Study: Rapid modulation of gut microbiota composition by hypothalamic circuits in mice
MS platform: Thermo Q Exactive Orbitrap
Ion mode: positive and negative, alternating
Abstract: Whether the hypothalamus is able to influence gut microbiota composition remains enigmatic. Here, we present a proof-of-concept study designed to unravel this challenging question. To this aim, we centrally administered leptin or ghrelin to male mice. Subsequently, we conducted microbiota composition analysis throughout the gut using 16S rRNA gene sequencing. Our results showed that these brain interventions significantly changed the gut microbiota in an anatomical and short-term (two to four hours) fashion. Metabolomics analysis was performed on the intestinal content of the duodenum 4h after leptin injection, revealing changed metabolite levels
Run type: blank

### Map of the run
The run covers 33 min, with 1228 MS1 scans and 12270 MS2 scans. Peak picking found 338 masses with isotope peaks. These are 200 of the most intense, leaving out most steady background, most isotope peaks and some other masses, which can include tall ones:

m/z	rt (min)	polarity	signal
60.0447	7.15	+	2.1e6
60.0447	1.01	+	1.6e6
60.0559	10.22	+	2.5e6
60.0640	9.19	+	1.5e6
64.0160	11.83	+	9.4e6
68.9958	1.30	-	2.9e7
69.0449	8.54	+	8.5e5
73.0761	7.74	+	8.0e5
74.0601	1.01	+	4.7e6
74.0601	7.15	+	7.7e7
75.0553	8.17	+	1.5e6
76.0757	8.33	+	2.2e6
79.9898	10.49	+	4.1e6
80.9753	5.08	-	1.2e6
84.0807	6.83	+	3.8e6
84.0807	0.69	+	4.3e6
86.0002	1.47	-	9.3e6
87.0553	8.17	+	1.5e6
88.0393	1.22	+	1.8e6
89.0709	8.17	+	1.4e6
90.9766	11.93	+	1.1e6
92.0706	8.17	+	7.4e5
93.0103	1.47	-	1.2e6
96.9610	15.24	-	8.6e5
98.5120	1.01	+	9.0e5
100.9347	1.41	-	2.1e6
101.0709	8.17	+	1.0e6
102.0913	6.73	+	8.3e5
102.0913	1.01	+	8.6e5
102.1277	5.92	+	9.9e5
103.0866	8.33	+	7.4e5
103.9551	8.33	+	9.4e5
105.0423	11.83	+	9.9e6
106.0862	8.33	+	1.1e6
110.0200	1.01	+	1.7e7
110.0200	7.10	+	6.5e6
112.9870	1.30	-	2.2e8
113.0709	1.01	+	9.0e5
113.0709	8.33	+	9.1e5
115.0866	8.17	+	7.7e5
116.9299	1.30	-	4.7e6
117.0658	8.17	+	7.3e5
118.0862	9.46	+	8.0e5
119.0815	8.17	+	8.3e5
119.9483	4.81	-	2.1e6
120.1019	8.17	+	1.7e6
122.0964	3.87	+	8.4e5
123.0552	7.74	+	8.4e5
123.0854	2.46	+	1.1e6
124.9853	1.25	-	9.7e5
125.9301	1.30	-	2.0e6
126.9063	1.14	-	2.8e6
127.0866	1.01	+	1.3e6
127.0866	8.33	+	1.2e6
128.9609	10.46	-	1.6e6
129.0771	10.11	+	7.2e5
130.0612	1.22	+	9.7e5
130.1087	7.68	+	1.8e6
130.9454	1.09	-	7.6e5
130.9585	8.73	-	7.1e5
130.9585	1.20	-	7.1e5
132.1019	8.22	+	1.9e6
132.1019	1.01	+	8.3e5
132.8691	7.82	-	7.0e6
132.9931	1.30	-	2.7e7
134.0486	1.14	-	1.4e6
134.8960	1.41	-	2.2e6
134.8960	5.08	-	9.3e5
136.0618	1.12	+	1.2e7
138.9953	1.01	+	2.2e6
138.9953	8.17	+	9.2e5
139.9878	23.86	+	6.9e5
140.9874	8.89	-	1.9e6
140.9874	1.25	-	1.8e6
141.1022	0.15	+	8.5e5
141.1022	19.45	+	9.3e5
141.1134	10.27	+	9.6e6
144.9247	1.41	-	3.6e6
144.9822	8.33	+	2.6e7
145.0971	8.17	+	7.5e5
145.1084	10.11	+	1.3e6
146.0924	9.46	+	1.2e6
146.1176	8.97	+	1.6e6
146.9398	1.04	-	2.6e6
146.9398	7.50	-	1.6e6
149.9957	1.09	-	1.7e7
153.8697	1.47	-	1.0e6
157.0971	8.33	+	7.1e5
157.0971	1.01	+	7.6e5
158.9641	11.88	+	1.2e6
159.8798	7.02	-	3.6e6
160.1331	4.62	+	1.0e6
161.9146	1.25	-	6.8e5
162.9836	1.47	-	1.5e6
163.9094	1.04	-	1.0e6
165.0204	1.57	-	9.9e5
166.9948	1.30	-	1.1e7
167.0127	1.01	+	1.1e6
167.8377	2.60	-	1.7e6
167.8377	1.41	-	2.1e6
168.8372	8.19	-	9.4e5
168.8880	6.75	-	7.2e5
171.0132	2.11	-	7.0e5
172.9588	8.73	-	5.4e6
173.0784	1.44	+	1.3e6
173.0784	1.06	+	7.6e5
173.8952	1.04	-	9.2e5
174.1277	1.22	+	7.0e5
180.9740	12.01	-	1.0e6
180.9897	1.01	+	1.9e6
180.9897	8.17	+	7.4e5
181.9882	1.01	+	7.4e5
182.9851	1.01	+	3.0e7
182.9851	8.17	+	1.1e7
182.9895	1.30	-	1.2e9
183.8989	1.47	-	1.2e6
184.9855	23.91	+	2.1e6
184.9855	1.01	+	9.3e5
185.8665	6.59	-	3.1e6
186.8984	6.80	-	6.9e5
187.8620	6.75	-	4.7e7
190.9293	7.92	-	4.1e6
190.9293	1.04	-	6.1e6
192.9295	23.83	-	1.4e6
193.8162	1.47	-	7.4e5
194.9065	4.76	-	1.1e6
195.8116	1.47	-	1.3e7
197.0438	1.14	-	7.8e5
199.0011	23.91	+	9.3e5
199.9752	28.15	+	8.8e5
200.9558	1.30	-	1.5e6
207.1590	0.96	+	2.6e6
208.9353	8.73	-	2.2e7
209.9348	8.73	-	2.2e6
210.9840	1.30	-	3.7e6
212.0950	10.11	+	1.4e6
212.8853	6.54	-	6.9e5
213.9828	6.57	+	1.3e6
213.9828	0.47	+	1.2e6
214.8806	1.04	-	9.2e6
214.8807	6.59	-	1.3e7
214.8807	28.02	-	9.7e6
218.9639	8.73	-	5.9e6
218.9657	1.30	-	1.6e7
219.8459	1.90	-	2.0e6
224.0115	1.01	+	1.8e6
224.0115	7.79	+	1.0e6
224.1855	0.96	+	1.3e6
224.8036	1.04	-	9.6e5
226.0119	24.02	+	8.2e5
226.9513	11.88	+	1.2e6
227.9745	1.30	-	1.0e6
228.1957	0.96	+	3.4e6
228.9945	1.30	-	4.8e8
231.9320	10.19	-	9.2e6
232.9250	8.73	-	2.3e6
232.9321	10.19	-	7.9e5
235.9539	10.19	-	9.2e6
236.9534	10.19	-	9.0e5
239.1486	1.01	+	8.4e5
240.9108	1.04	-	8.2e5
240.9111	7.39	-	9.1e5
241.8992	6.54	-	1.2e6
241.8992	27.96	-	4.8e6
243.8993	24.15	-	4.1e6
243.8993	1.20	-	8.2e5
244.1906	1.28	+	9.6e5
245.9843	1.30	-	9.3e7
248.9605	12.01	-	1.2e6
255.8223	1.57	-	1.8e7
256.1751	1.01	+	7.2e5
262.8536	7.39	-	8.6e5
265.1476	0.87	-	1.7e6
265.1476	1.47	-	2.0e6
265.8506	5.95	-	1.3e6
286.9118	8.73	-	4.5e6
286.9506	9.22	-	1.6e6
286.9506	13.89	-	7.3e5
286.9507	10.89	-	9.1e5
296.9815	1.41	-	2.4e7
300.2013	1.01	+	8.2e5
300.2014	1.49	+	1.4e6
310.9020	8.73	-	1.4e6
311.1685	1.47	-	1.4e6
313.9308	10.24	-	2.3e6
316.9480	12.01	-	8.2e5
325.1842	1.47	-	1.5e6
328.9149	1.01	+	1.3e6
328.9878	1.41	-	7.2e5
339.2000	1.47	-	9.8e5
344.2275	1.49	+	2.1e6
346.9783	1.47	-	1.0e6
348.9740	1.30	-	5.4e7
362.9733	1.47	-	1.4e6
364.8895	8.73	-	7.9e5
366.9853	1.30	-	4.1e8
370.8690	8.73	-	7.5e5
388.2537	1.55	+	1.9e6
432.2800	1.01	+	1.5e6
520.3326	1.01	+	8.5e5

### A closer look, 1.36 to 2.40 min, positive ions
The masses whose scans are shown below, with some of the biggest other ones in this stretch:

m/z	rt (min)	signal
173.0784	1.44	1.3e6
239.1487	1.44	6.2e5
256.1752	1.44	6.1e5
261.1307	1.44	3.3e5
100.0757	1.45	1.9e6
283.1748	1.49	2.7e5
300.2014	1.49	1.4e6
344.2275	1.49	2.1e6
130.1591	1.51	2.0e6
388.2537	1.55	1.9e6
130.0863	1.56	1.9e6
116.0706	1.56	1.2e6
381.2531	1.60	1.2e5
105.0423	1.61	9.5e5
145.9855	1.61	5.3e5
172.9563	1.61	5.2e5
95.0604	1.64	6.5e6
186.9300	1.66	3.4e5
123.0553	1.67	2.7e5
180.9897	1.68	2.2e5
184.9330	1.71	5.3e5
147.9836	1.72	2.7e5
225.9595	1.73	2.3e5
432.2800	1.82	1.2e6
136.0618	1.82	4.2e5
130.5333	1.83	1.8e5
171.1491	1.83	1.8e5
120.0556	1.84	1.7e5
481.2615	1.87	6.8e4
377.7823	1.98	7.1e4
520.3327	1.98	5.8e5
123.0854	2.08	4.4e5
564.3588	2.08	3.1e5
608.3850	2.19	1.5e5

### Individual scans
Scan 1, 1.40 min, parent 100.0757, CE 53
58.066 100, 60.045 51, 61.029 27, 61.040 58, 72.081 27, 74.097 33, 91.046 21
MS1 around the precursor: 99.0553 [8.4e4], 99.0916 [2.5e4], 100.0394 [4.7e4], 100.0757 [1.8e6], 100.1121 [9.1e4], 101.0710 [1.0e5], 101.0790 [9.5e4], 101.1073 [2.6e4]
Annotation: Ion formula C5H10NO+; adduct and structure open. Confidence 0.98.
Peak assignments:
  58.066 C3H8N+ (loss of C2H2O)
  60.045 C2H6NO+ (loss of C3H4)
  72.081 C4H10N+ (loss of CO)

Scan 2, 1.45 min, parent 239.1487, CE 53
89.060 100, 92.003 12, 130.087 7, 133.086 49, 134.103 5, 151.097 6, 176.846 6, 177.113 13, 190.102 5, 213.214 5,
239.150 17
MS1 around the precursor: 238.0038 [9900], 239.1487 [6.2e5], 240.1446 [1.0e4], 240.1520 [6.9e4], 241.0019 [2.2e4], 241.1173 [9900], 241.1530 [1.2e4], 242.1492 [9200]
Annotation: Likely pentaethylene glycol, OCCOCCOCCOCCOCCO (C10H22O6, [M+H]+). Confidence 0.87. Class: Organooxygen compounds.
Candidates for C10H22O6 [M+H]+, with the chance of each:
  pentaethylene glycol, OCCOCCOCCOCCOCCO 87%
  not listed 13%
Peak assignments:
  89.060 C4H9O2+ (piece *CCOCCO)
  133.086 C6H13O3+ (piece *CCOCCOCCO)
  151.097 C6H15O4+ (piece *OCCOCCOCCO)
  177.113 C8H17O4+ (piece *CCOCCOCCOCCO)
  239.150 C10H23O6+ precursor

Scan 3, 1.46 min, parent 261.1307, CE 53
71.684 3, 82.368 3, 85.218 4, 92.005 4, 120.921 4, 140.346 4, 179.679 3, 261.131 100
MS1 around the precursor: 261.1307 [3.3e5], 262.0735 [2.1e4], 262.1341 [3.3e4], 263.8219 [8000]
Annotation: Elutes with scan 2, and the two masses fit one molecule, C10H22O6, as [M+H]+ there and [M+Na]+ here. So this ion is probably C10H22NaO6+.

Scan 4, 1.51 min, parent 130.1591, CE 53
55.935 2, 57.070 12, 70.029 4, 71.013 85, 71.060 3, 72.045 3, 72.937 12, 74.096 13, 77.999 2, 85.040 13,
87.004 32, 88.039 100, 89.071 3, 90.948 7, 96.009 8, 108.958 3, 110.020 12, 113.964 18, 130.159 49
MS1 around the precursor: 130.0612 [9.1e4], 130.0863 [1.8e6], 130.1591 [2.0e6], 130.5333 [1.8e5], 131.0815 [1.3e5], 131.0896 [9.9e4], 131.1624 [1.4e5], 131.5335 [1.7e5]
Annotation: Ion formula C8H20N+; adduct and structure open. Much of the strong signal is not assigned to this ion. The spectrum may be mixed.

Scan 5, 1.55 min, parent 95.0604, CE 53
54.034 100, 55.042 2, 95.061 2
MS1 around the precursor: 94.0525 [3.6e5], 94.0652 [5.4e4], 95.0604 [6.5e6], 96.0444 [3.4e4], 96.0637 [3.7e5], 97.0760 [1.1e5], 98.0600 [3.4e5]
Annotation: Ion formula C5H7N2+; adduct and structure open. Confidence 1.00.
Peak assignments:
  54.034 C3H4N+ (loss of C2H3N)
  95.061 C5H7N2+ precursor

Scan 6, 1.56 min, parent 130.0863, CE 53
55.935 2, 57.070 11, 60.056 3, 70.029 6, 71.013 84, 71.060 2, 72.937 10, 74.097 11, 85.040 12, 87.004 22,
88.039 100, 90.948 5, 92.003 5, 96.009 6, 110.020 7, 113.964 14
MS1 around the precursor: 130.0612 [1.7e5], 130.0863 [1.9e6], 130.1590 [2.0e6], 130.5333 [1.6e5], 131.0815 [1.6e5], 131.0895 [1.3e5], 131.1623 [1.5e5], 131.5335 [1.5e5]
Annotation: Ion formula C6H12NO2+; adduct and structure open. Another ion of the same compound would help confirm this. Confidence 0.93.
Peak assignments:
  57.070 C4H9+ (loss of C2H3NO2)
  70.029 C3H4NO+ (loss of C3H8O)
  71.013 C3H3O2+ (loss of C3H9N)
  74.097 C4H12N+ (loss of C2O2)
  88.039 C3H6NO2+ (loss of C3H6)

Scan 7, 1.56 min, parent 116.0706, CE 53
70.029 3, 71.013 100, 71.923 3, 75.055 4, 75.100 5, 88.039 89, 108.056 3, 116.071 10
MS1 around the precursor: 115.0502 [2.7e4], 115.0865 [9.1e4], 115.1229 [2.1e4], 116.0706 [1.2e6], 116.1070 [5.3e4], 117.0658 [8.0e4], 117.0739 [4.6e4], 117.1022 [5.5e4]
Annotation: C5H10NO2+; most likely C5H9NO2 as [M+H]+. No structure assigned. Confidence 0.93.
Peak assignments:
  71.013 C3H3O2+ (loss of C2H7N)
  88.039 C3H6NO2+ (loss of C2H4)
  116.071 C5H10NO2+ precursor

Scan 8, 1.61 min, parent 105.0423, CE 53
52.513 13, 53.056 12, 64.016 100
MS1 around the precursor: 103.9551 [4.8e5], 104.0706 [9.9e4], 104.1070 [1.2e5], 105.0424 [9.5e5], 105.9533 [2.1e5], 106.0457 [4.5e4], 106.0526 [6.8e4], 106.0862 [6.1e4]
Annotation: Ion formula C4H6N2Na+; adduct and structure open. Another ion of the same compound would help confirm this. Confidence 0.97.
Peak assignments:
  64.016 C2H3NNa+ (loss of C2H3N)

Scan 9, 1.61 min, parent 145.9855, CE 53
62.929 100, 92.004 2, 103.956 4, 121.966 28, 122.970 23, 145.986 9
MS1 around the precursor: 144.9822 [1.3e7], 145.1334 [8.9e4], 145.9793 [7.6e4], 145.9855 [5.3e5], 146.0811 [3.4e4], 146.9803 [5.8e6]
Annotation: Reads as inorganic or metal-containing ion. Confidence 0.80.

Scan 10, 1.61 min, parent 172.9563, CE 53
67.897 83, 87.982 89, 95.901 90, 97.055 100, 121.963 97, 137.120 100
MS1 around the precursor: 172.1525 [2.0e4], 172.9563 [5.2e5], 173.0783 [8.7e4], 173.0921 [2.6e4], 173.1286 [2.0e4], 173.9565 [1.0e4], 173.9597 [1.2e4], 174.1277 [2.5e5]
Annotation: Reads as inorganic or metal-containing ion. Confidence 0.65.

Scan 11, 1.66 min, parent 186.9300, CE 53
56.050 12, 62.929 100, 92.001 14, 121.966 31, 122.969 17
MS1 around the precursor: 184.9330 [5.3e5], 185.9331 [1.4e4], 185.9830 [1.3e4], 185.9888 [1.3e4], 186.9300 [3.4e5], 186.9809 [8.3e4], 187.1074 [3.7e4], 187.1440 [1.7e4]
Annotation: Reads as inorganic or metal-containing ion. Confidence 0.80.

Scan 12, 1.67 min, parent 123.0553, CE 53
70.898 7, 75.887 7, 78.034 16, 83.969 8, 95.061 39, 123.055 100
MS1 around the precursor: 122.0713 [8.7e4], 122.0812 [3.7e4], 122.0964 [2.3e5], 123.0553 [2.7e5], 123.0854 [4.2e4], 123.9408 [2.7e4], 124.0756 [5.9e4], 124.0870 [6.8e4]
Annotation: C6H7N2O+; most likely C6H6N2O as [M+H]+. No structure assigned. Confidence 0.75.
Peak assignments:
  78.034 C5H4N+ (loss of CH3NO)
  95.061 C5H7N2+ (loss of CO)
  123.055 C6H7N2O+ precursor

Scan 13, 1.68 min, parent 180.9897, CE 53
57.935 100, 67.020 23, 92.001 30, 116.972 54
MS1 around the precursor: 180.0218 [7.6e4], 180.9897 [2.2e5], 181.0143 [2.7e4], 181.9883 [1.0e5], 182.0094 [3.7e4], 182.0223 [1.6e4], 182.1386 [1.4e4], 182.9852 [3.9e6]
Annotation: Reads as inorganic or metal-containing ion. Confidence 0.65.

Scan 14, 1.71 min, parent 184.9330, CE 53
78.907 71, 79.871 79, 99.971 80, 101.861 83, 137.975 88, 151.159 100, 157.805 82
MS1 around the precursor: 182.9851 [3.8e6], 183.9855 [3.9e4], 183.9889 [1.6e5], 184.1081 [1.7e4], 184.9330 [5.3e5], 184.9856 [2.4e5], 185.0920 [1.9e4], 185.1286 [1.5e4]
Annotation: Reads as inorganic or metal-containing ion. Confidence 0.65.

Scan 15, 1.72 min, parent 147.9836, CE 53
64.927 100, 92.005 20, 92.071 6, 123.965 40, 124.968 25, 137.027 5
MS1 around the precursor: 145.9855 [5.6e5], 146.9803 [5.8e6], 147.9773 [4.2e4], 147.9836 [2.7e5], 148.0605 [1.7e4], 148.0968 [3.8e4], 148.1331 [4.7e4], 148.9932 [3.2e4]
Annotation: Reads as inorganic or metal-containing ion. Confidence 0.80.

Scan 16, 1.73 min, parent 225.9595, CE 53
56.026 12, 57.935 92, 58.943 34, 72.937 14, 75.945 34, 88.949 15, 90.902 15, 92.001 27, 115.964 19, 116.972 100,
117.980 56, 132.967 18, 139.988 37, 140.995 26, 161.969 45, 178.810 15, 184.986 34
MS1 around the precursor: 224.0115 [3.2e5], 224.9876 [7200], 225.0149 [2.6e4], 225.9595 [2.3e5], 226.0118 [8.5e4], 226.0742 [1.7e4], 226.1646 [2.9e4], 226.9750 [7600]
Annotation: Reads as inorganic or metal-containing ion. Confidence 0.80.

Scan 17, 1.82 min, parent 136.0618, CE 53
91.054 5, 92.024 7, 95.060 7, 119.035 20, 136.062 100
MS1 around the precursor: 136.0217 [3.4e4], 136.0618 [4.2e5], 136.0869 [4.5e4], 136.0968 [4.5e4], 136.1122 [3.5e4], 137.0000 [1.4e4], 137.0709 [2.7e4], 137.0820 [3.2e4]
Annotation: Ion formula C5H6N5+; adduct and structure open. Confidence 1.00. Class: Imidazopyrimidines.
Peak assignments:
  92.024 C4H2N3+ (loss of CH4N2)
  119.035 C5H3N4+ (loss of NH3)
  136.062 C5H6N5+ precursor

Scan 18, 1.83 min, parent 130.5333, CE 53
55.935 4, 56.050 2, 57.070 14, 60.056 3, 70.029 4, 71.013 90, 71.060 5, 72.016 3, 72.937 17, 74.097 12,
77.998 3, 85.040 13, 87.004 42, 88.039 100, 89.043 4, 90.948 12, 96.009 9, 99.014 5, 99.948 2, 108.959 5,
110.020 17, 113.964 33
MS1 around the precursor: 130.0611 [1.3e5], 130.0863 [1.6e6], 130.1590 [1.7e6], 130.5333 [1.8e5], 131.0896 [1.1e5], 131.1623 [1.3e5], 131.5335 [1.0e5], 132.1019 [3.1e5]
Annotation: Unassigned. The spectrum may be mixed.

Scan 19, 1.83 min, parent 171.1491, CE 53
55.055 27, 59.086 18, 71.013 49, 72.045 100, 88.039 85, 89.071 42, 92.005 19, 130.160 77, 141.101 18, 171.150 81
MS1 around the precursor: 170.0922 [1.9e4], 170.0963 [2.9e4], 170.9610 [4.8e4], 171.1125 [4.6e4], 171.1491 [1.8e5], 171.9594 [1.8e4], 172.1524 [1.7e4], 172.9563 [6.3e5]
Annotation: Ion formula probably C9H19N2O+. The call may need more than this one scan.

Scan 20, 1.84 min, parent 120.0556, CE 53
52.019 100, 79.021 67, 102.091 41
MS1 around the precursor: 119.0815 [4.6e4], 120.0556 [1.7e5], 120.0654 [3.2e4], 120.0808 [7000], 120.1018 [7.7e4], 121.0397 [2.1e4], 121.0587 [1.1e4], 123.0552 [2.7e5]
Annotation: Ion formula probably C6H6N3+.

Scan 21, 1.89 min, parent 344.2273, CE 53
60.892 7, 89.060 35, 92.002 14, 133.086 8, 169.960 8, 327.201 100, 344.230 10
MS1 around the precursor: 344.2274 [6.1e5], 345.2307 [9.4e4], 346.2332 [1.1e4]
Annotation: [M+NH4]+ of C14H30O8: heptaethylene glycol, OCCOCCOCCOCCOCCOCCOCCO. Confidence 0.94. Class: Organooxygen compounds.
Candidates for C14H30O8 [M+NH4]+, with the chance of each:
  heptaethylene glycol, OCCOCCOCCOCCOCCOCCOCCO 94%
  not listed 6%
Peak assignments:
  89.060 C4H9O2+ (piece *CCOCCO)
  133.086 C6H13O3+ (piece *CCOCCOCCO)
  327.201 C14H31O8+ (loss of NH3)
  344.230 C14H34NO8+ precursor

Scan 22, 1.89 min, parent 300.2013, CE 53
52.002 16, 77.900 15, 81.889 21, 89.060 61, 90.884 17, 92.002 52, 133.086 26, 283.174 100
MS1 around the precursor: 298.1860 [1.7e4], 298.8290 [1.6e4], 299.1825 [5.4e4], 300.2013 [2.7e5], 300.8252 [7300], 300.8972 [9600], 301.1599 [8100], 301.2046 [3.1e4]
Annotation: Ion formula probably C12H30NO7+. The call may need more than this one scan.

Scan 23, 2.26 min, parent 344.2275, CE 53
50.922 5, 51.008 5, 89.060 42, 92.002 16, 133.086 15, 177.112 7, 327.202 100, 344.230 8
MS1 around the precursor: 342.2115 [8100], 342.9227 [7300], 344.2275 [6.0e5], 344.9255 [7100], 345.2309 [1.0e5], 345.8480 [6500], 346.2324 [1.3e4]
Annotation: heptaethylene glycol, OCCOCCOCCOCCOCCOCCOCCO or a close isomer (C14H30O8, [M+NH4]+). Confidence 0.92. Class: Organooxygen compounds.
Candidates for C14H30O8 [M+NH4]+, with the chance of each:
  heptaethylene glycol, OCCOCCOCCOCCOCCOCCOCCO 45%
  not listed 55%
Peak assignments:
  89.060 C4H9O2+
  133.086 C6H13O3+
  177.112 C8H17O4+
  327.202 C14H31O8+ (loss of NH3)
  344.230 C14H34NO8+ precursor

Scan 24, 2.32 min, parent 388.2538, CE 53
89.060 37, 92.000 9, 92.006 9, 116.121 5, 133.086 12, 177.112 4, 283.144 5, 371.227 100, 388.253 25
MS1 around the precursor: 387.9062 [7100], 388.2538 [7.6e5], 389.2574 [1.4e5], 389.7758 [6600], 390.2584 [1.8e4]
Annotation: Tentatively Octaethylene glycol, OCCOCCOCCOCCOCCOCCOCCOCCO (C16H34O9, [M+NH4]+). Confidence 0.54. Class: Organooxygen compounds.
Candidates for C16H34O9 [M+NH4]+, with the chance of each:
  Octaethylene glycol, OCCOCCOCCOCCOCCOCCOCCOCCO 54%
  not listed 46%
Peak assignments:
  89.060 C4H9O2+
  133.086 C6H13O3+
  177.112 C8H17O4+
  371.227 C16H35O9+ (loss of NH3)
  388.253 C16H38NO9+ precursor

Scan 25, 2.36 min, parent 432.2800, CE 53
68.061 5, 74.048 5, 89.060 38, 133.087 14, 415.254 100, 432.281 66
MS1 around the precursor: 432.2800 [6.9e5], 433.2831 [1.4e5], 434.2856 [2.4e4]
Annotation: Tentatively Nonaethylene glycol, OCCOCCOCCOCCOCCOCCOCCOCCOCCO (C18H38O10, [M+NH4]+). The call may need more than this one scan. Confidence 0.52.
Candidates for C18H38O10 [M+NH4]+, with the chance of each:
  Nonaethylene glycol, OCCOCCOCCOCCOCCOCCOCCOCCOCCO 52%
  not listed 48%
Peak assignments:
  89.060 C4H9O2+
  133.087 C6H13O3+
  415.254 C18H39O10+ (loss of NH3)
  432.281 C18H42NO10+ precursor

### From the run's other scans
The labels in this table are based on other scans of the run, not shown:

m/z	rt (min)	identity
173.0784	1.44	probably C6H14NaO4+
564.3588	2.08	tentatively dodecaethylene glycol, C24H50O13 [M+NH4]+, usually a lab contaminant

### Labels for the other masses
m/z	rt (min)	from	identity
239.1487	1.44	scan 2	likely pentaethylene glycol, C10H22O6 [M+H]+, usually a lab contaminant
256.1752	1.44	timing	probably [M+NH4]+ of the molecule that gives 239.1487 (likely pentaethylene glycol), usually a lab contaminant
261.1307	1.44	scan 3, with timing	probably [M+Na]+ of the molecule that gives 239.1487 (likely pentaethylene glycol), usually a lab contaminant
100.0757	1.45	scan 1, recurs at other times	C5H10NO+ (perhaps background, or a peak's tail)
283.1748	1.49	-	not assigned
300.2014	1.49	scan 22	tentatively C12H30NO7+, in a PEG-type series, so probably a contaminant
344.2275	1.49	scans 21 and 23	heptaethylene glycol, C14H30O8 [M+NH4]+, usually a lab contaminant
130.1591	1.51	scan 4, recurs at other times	probably C8H20N+ (the spectrum may be mixed) (perhaps background, or a peak's tail)
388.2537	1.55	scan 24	tentatively Octaethylene glycol, C16H34O9 [M+NH4]+, usually a lab contaminant
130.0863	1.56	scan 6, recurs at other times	probably C6H12NO2+ (perhaps background, or a peak's tail)
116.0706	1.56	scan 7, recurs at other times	probably C5H9NO2 [M+H]+ (perhaps background, or a peak's tail)
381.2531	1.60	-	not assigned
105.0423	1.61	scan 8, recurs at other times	probably C4H6N2Na+ (perhaps background, or a peak's tail)
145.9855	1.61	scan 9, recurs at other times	probably an inorganic or metal-containing ion (perhaps background, or a peak's tail)
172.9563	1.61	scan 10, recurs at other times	probably an inorganic or metal-containing ion (perhaps background, or a peak's tail)
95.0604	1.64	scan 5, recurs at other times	C5H7N2+ (perhaps background, or a peak's tail)
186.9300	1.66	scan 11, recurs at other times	probably an inorganic or metal-containing ion (perhaps background, or a peak's tail)
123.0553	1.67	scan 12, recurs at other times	probably C6H6N2O [M+H]+ (perhaps background, or a peak's tail)
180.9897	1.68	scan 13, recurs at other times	probably an inorganic or metal-containing ion (perhaps background, or a peak's tail)
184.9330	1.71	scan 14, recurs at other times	probably an inorganic or metal-containing ion (perhaps background, or a peak's tail)
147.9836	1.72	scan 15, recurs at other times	probably an inorganic or metal-containing ion (perhaps background, or a peak's tail)
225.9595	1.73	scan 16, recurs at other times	probably an inorganic or metal-containing ion (perhaps background, or a peak's tail)
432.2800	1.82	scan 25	tentatively Nonaethylene glycol, C18H38O10 [M+NH4]+, usually a lab contaminant
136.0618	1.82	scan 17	C5H6N5+
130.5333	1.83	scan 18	not assigned
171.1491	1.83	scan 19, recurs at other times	tentatively C9H19N2O+ (perhaps background, or a peak's tail)
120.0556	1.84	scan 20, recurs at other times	tentatively C6H6N3+ (perhaps background, or a peak's tail)
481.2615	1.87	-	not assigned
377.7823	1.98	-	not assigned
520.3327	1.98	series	likely an ethoxylated polymer, in a series with steps of C2H4O
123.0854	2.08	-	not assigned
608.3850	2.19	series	likely an ethoxylated polymer, in a series with steps of C2H4O

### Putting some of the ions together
- At 1.44 min, 3 masses probably come from one molecule, likely pentaethylene glycol (C10H22O6), usually a lab contaminant: 239.1487 [M+H]+, 261.1307 [M+Na]+ and 256.1752 [M+NH4]+.